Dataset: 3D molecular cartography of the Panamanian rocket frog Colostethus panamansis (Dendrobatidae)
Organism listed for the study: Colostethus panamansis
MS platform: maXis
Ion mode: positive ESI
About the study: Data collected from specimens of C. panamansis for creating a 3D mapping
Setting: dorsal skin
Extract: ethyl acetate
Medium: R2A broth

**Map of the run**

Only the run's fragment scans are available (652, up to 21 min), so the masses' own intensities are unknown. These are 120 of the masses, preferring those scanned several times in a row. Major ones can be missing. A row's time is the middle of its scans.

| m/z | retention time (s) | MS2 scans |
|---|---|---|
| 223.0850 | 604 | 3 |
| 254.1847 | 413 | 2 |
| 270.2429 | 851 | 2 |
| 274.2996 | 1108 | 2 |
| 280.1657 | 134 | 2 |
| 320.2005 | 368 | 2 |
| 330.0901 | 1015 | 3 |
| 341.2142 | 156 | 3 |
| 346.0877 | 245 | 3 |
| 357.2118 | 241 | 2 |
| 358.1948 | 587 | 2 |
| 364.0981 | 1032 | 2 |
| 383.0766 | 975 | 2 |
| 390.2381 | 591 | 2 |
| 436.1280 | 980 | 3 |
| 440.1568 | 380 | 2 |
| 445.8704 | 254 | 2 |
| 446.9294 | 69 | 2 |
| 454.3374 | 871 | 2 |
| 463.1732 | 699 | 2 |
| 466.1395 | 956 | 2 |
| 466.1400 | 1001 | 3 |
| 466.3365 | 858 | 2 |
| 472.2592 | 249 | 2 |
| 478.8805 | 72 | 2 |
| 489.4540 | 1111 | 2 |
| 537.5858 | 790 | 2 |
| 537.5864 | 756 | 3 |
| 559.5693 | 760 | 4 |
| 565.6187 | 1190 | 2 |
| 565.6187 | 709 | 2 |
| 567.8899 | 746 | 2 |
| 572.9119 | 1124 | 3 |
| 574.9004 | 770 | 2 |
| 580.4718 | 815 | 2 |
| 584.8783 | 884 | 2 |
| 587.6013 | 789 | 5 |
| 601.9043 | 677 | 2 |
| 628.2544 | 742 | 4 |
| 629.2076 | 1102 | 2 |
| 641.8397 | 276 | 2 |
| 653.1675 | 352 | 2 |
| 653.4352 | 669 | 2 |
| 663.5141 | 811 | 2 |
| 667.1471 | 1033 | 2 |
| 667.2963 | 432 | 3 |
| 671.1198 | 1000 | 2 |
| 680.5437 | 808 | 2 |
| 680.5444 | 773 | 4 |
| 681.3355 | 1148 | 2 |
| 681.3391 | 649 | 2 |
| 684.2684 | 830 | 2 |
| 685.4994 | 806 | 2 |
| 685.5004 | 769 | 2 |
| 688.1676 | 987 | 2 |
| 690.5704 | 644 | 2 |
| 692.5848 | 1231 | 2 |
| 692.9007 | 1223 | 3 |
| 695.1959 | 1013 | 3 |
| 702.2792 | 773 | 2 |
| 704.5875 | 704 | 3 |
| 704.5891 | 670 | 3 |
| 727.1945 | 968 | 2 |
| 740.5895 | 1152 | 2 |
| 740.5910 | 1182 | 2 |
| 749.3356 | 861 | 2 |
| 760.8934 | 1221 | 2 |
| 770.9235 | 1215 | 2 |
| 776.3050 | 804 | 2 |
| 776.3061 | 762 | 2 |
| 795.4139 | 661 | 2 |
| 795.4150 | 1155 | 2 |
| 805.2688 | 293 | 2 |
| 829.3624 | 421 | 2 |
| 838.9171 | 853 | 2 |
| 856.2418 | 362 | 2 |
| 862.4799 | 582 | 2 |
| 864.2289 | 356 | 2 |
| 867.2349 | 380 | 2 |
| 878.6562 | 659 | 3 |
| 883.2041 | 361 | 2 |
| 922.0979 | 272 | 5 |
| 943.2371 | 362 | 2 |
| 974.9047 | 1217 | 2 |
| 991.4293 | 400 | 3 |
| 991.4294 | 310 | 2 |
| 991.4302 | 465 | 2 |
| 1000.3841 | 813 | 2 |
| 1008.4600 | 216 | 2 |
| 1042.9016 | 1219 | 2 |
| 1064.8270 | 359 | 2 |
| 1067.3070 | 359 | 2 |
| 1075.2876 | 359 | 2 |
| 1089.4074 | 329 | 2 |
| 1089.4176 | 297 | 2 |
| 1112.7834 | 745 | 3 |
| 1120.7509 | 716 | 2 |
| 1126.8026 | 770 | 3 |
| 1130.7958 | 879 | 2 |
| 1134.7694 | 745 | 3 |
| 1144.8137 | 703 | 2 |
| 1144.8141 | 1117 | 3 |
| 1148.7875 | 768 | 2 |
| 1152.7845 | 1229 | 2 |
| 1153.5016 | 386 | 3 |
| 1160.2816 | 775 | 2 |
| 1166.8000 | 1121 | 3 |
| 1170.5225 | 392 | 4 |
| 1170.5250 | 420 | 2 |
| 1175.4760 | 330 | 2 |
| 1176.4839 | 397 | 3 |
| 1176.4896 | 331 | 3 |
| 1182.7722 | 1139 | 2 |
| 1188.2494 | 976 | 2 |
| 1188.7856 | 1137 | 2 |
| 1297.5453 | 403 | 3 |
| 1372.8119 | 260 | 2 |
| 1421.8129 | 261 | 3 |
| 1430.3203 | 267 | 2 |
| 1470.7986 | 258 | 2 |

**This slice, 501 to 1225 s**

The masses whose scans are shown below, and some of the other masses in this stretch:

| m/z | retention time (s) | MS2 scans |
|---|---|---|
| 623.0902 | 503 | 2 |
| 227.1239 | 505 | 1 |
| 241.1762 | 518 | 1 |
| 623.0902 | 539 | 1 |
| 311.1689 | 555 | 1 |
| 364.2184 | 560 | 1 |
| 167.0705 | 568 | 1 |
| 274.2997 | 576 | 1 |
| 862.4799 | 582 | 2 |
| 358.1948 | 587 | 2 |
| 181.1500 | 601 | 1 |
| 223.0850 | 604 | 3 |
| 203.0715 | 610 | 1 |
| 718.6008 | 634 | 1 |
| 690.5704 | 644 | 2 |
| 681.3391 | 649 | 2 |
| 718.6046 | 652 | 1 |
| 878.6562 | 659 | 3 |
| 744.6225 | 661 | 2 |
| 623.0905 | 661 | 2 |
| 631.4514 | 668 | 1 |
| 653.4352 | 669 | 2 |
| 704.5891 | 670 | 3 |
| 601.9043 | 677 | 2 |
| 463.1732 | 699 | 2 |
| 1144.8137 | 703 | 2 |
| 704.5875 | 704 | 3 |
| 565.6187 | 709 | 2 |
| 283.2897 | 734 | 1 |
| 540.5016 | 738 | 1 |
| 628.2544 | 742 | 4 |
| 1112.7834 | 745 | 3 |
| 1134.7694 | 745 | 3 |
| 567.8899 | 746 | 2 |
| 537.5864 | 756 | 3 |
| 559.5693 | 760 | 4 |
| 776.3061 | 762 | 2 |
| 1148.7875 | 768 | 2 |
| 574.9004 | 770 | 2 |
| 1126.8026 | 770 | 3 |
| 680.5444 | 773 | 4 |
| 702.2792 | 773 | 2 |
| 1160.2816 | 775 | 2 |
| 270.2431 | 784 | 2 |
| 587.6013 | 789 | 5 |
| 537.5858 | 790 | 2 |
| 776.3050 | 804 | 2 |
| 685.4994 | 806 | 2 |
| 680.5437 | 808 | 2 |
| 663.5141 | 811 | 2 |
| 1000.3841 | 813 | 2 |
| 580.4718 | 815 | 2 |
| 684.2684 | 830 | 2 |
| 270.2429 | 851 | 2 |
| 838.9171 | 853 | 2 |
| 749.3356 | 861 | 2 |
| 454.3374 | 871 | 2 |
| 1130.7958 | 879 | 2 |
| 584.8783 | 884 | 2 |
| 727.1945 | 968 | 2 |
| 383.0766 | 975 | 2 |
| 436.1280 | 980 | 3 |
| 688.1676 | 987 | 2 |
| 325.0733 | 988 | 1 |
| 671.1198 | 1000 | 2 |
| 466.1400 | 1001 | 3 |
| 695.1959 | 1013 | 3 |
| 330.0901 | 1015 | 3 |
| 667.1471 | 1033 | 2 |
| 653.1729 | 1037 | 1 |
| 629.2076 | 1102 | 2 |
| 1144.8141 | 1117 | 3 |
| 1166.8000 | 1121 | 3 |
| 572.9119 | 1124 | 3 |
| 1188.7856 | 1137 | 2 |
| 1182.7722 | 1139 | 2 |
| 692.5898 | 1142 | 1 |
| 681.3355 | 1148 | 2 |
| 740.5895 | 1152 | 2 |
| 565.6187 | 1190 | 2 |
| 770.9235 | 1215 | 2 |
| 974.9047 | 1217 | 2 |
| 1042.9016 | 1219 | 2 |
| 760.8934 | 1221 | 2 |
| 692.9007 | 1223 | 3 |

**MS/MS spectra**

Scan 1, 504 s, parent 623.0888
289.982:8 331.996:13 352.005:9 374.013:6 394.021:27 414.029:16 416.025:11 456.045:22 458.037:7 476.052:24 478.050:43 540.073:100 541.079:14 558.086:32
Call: Ranked ion formulas (unconfirmed): C18H29N2O18P2+ 0.10.

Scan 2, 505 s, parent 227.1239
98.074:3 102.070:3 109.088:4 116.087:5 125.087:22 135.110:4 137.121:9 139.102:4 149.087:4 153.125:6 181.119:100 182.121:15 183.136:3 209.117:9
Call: Mass differences fit CH2O2 to 181.119. Ranked ion formulas (unconfirmed): C7H19N2O6+ 0.23.

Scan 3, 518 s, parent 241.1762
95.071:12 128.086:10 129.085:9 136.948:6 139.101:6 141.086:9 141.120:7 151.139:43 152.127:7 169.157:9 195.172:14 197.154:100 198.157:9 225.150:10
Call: Mass differences fit CH2O2 to 195.172.

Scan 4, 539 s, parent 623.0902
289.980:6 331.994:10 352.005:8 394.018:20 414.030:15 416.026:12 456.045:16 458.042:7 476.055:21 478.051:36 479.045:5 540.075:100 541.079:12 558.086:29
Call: Ranked ion formulas (unconfirmed): C18H29N2O18P2+ 0.09.

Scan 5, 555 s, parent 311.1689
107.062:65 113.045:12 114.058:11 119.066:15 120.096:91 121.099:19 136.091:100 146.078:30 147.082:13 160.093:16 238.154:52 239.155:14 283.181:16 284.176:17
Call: Not annotated.

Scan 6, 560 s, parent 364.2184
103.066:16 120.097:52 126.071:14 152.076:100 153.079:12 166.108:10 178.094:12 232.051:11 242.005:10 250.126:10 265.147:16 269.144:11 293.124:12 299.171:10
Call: No annotation.

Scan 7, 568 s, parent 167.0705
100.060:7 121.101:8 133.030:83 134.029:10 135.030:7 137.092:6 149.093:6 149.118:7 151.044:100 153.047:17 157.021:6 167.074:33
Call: Tentative composition C9H11O3+. A better scan would help confirm this. Much of the strong signal is not assigned to this ion.

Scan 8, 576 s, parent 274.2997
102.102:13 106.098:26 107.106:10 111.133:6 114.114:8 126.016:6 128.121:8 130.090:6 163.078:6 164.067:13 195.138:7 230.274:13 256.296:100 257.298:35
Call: By mass alone: 102.102 C4H12N3+.

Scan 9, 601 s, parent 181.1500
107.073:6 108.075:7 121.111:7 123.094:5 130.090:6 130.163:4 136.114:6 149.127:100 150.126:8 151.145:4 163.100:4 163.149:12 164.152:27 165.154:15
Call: Not annotated.

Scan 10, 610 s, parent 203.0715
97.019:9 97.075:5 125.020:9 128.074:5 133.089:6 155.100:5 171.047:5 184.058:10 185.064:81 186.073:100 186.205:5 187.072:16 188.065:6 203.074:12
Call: Tentative composition C12H11O3+. Much of the strong signal is not assigned to this ion.

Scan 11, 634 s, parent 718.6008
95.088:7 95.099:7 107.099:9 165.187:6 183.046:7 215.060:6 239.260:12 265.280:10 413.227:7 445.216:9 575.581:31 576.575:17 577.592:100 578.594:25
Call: Tentative composition C44H80NO6+. Confidence 0.57.
Assigned peaks: 577.592: C39H77O2+; 576.575: C38H74NO2+; 575.581: C39H75O2+

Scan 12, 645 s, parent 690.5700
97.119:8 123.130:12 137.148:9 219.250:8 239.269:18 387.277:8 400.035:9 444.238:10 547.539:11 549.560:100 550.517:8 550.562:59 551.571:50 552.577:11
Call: Ranked ion formulas (unconfirmed): C42H76NO6+ 0.15.

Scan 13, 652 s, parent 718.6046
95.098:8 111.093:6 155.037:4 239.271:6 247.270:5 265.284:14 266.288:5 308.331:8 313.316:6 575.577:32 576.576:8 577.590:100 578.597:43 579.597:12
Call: Mass differences fit C2H8NO4P to 577.590. By mass alone: 111.093 C6H11N2+.

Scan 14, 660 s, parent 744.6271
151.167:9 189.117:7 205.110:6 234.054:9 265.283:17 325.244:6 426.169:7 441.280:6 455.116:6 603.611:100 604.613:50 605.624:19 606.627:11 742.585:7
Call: Mass differences fit C2H8NO4P to 603.611. Ranked ion formulas (unconfirmed): C43H87NO6P+ 0.30.

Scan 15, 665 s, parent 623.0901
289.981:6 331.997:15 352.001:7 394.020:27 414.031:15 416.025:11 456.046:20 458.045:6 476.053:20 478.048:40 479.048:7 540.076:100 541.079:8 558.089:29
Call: Ranked ion formulas (unconfirmed): C18H29N2O18P2+ 0.10.

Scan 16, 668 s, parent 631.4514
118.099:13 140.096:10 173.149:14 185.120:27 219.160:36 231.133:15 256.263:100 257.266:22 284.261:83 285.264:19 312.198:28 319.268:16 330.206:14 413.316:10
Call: By mass alone: 118.099 C4H12N3O+.

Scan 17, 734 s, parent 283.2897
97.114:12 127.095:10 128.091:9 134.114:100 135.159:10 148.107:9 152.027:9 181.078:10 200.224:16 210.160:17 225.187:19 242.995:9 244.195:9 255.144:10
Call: Unknown.

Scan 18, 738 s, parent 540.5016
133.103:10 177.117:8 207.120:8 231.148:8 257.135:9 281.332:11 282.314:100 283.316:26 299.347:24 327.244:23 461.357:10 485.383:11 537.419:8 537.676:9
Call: Tentative composition C33H66NO4+. A better scan would help confirm this. Confidence 0.78.
Assigned peaks: 282.314: C19H40N+; 133.103: C10H13+

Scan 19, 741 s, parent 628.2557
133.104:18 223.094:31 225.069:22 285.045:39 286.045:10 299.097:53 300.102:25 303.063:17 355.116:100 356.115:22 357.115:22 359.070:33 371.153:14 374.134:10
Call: Ranked ion formulas (unconfirmed): C31H43NNaO9S+ 0.09.

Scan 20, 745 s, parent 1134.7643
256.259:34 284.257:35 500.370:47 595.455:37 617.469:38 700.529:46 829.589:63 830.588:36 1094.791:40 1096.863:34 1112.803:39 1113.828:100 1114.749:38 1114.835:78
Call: Mass differences fit HF to 1114.749.

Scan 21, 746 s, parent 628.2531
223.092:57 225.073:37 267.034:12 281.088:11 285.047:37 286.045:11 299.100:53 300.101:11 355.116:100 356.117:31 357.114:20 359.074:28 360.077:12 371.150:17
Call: Likely siloxane background ion. A better scan would help confirm this. Confidence 0.84.

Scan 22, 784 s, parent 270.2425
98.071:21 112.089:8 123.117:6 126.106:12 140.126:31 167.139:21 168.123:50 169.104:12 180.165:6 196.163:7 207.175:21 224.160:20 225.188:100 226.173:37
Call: Tentative composition C16H32NO2+. A better scan would help confirm this. Much of the strong signal is not assigned to this ion.

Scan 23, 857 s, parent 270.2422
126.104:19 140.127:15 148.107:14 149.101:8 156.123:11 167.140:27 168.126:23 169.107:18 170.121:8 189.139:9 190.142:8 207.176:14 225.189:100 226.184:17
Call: Tentative composition C16H32NO2+. Much of the strong signal is not assigned to this ion.

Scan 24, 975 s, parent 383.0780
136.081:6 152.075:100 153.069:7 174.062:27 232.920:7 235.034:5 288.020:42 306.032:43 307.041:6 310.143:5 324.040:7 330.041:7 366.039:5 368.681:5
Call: Ranked ion formulas (unconfirmed): C18H15ClF3N2O2+ 0.32; C17H15F3N2O3P+ 0.14.

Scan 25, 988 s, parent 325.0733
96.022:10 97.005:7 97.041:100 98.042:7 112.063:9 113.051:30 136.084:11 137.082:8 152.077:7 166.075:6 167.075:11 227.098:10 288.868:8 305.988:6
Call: Mass differences fit H3PO4 to 227.098. By mass alone: 97.041 C4H5N2O+.

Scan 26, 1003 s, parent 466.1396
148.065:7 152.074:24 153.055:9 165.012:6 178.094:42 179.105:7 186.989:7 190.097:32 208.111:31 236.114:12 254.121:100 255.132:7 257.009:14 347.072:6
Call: No confident match or formula.

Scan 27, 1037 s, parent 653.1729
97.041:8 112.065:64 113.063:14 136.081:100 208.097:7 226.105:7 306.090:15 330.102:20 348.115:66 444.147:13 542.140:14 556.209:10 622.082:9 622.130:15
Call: Mass differences fit CH5N to 622.130. By mass alone: 97.041 C4H5N2O+.

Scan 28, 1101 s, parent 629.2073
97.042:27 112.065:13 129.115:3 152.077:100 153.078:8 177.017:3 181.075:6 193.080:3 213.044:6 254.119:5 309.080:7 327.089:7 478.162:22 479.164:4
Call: Ranked ion formulas (unconfirmed): C22H38N4O15P+ 0.14.

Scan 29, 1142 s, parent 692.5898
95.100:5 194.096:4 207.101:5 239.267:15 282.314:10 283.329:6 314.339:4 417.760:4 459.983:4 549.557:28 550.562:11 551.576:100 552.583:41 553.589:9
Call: Mass differences fit C2H8NO4P to 551.576. Ranked ion formulas (unconfirmed): C42H78NO6+ 0.10.

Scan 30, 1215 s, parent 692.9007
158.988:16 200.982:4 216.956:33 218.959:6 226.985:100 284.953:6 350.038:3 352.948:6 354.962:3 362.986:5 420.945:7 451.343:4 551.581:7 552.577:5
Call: Likely inorganic or metal-containing ion. A better scan would help confirm this. Confidence 0.63.

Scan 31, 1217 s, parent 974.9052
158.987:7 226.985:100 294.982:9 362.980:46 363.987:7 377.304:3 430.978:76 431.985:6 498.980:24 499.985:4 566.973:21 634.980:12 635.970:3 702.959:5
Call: Tentative composition C62H120NO6+. A better scan would help confirm this. Much of the strong signal is not assigned to this ion.

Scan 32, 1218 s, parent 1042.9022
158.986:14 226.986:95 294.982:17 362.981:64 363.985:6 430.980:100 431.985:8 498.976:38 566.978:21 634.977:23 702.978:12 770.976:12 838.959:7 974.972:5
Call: Tentative composition C63H121NNaO8+. Another ion of the same compound would help confirm this. Much of the strong signal is not assigned to this ion.

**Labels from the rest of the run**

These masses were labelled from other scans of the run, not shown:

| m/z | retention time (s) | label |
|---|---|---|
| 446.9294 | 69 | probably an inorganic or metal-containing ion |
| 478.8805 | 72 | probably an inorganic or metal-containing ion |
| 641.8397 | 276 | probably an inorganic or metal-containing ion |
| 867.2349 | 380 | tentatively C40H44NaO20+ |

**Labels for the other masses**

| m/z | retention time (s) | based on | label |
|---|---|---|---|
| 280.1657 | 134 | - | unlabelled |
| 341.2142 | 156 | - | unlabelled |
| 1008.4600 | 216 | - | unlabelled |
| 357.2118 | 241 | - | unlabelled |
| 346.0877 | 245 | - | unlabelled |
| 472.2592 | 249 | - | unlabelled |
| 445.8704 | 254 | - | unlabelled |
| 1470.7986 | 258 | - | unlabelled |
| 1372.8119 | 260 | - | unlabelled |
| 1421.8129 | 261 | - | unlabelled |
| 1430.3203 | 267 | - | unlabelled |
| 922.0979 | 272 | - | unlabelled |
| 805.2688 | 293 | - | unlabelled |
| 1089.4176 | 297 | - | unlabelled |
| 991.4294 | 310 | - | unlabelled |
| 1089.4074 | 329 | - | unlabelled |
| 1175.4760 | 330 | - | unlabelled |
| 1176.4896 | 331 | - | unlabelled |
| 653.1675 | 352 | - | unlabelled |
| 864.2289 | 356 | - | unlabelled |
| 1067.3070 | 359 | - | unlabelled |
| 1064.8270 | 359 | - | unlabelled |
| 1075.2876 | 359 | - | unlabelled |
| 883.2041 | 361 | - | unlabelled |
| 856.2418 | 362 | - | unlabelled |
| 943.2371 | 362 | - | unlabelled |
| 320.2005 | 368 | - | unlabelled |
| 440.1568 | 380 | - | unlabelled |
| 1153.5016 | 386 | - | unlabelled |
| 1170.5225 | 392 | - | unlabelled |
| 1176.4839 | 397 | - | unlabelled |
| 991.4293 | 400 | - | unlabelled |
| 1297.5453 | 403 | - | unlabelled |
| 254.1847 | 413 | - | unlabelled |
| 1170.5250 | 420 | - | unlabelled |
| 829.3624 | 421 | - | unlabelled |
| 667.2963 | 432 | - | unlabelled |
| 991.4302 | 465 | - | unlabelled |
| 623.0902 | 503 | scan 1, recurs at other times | unlabelled (perhaps background, or a peak's tail) |
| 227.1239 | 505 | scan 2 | unlabelled |
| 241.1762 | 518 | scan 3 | unlabelled |
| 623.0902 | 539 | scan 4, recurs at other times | unlabelled (perhaps background, or a peak's tail) |
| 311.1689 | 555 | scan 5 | unlabelled |
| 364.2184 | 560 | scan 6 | unlabelled |
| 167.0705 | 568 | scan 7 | tentatively C9H11O3+ (the spectrum may be mixed) |
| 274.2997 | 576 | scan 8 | unlabelled |
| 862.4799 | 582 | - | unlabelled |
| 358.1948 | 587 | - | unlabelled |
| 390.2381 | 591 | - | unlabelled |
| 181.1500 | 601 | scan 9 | unlabelled |
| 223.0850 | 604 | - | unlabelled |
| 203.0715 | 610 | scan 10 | tentatively C12H11O3+ (the spectrum may be mixed) |
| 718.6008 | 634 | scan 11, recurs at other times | tentatively C44H80NO6+ (perhaps background, or a peak's tail) |
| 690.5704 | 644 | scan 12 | unlabelled |
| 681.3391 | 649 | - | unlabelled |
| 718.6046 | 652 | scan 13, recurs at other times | unlabelled (perhaps background, or a peak's tail) |
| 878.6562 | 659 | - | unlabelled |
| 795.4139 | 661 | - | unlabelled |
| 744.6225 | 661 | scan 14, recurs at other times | unlabelled (perhaps background, or a peak's tail) |
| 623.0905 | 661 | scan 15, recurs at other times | unlabelled (perhaps background, or a peak's tail) |
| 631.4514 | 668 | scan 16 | unlabelled |
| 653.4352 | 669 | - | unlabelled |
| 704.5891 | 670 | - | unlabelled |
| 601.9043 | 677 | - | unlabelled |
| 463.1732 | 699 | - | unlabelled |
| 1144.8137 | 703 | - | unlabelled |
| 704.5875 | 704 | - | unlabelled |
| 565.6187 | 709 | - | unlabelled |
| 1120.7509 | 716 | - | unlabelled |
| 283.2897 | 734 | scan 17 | unlabelled |
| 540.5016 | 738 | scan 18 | tentatively C33H66NO4+ |
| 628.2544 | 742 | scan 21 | probably a siloxane background ion |
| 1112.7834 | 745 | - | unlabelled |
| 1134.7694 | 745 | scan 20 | unlabelled |
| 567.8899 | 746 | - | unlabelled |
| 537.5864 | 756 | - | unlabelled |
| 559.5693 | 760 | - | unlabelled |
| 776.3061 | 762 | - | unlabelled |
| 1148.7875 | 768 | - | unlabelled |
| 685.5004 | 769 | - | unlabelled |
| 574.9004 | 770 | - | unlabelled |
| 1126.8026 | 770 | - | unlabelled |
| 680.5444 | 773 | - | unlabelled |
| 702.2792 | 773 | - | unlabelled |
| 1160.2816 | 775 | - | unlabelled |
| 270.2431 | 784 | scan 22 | tentatively C16H32NO2+ (the spectrum may be mixed) |
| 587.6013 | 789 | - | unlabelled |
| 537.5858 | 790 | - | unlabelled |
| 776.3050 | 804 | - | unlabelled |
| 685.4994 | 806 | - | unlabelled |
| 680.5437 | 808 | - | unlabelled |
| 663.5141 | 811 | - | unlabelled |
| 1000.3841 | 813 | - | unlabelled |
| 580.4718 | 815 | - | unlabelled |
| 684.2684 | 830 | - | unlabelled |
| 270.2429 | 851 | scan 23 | tentatively C16H32NO2+ (the spectrum may be mixed) |
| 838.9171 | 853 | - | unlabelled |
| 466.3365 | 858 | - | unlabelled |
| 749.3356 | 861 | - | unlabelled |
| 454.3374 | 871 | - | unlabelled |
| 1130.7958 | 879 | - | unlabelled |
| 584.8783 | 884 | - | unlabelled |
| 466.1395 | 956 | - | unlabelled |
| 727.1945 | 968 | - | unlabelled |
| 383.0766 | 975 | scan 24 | unlabelled |
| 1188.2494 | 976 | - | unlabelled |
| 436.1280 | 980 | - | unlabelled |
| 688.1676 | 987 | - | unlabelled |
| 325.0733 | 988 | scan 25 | unlabelled |
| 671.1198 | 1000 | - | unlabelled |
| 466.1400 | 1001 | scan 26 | unlabelled |
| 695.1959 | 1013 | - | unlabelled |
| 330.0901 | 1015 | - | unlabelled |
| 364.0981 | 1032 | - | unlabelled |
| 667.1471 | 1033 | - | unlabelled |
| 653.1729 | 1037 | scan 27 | unlabelled |
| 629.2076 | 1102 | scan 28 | unlabelled |
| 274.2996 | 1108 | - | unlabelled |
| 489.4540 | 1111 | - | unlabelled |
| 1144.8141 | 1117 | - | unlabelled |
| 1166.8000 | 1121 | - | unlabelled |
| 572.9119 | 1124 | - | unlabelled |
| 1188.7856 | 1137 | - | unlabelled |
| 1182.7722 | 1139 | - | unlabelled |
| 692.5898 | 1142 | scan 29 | unlabelled |
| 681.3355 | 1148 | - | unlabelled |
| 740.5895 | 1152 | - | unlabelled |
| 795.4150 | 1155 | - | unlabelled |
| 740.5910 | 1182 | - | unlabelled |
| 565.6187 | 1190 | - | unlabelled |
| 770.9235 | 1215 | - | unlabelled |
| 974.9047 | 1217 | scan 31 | tentatively C62H120NO6+ (the spectrum may be mixed) |
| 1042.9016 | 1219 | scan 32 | tentatively C63H121NNaO8+ (the spectrum may be mixed) |
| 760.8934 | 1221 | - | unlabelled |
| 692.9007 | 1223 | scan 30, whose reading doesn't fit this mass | unlabelled |
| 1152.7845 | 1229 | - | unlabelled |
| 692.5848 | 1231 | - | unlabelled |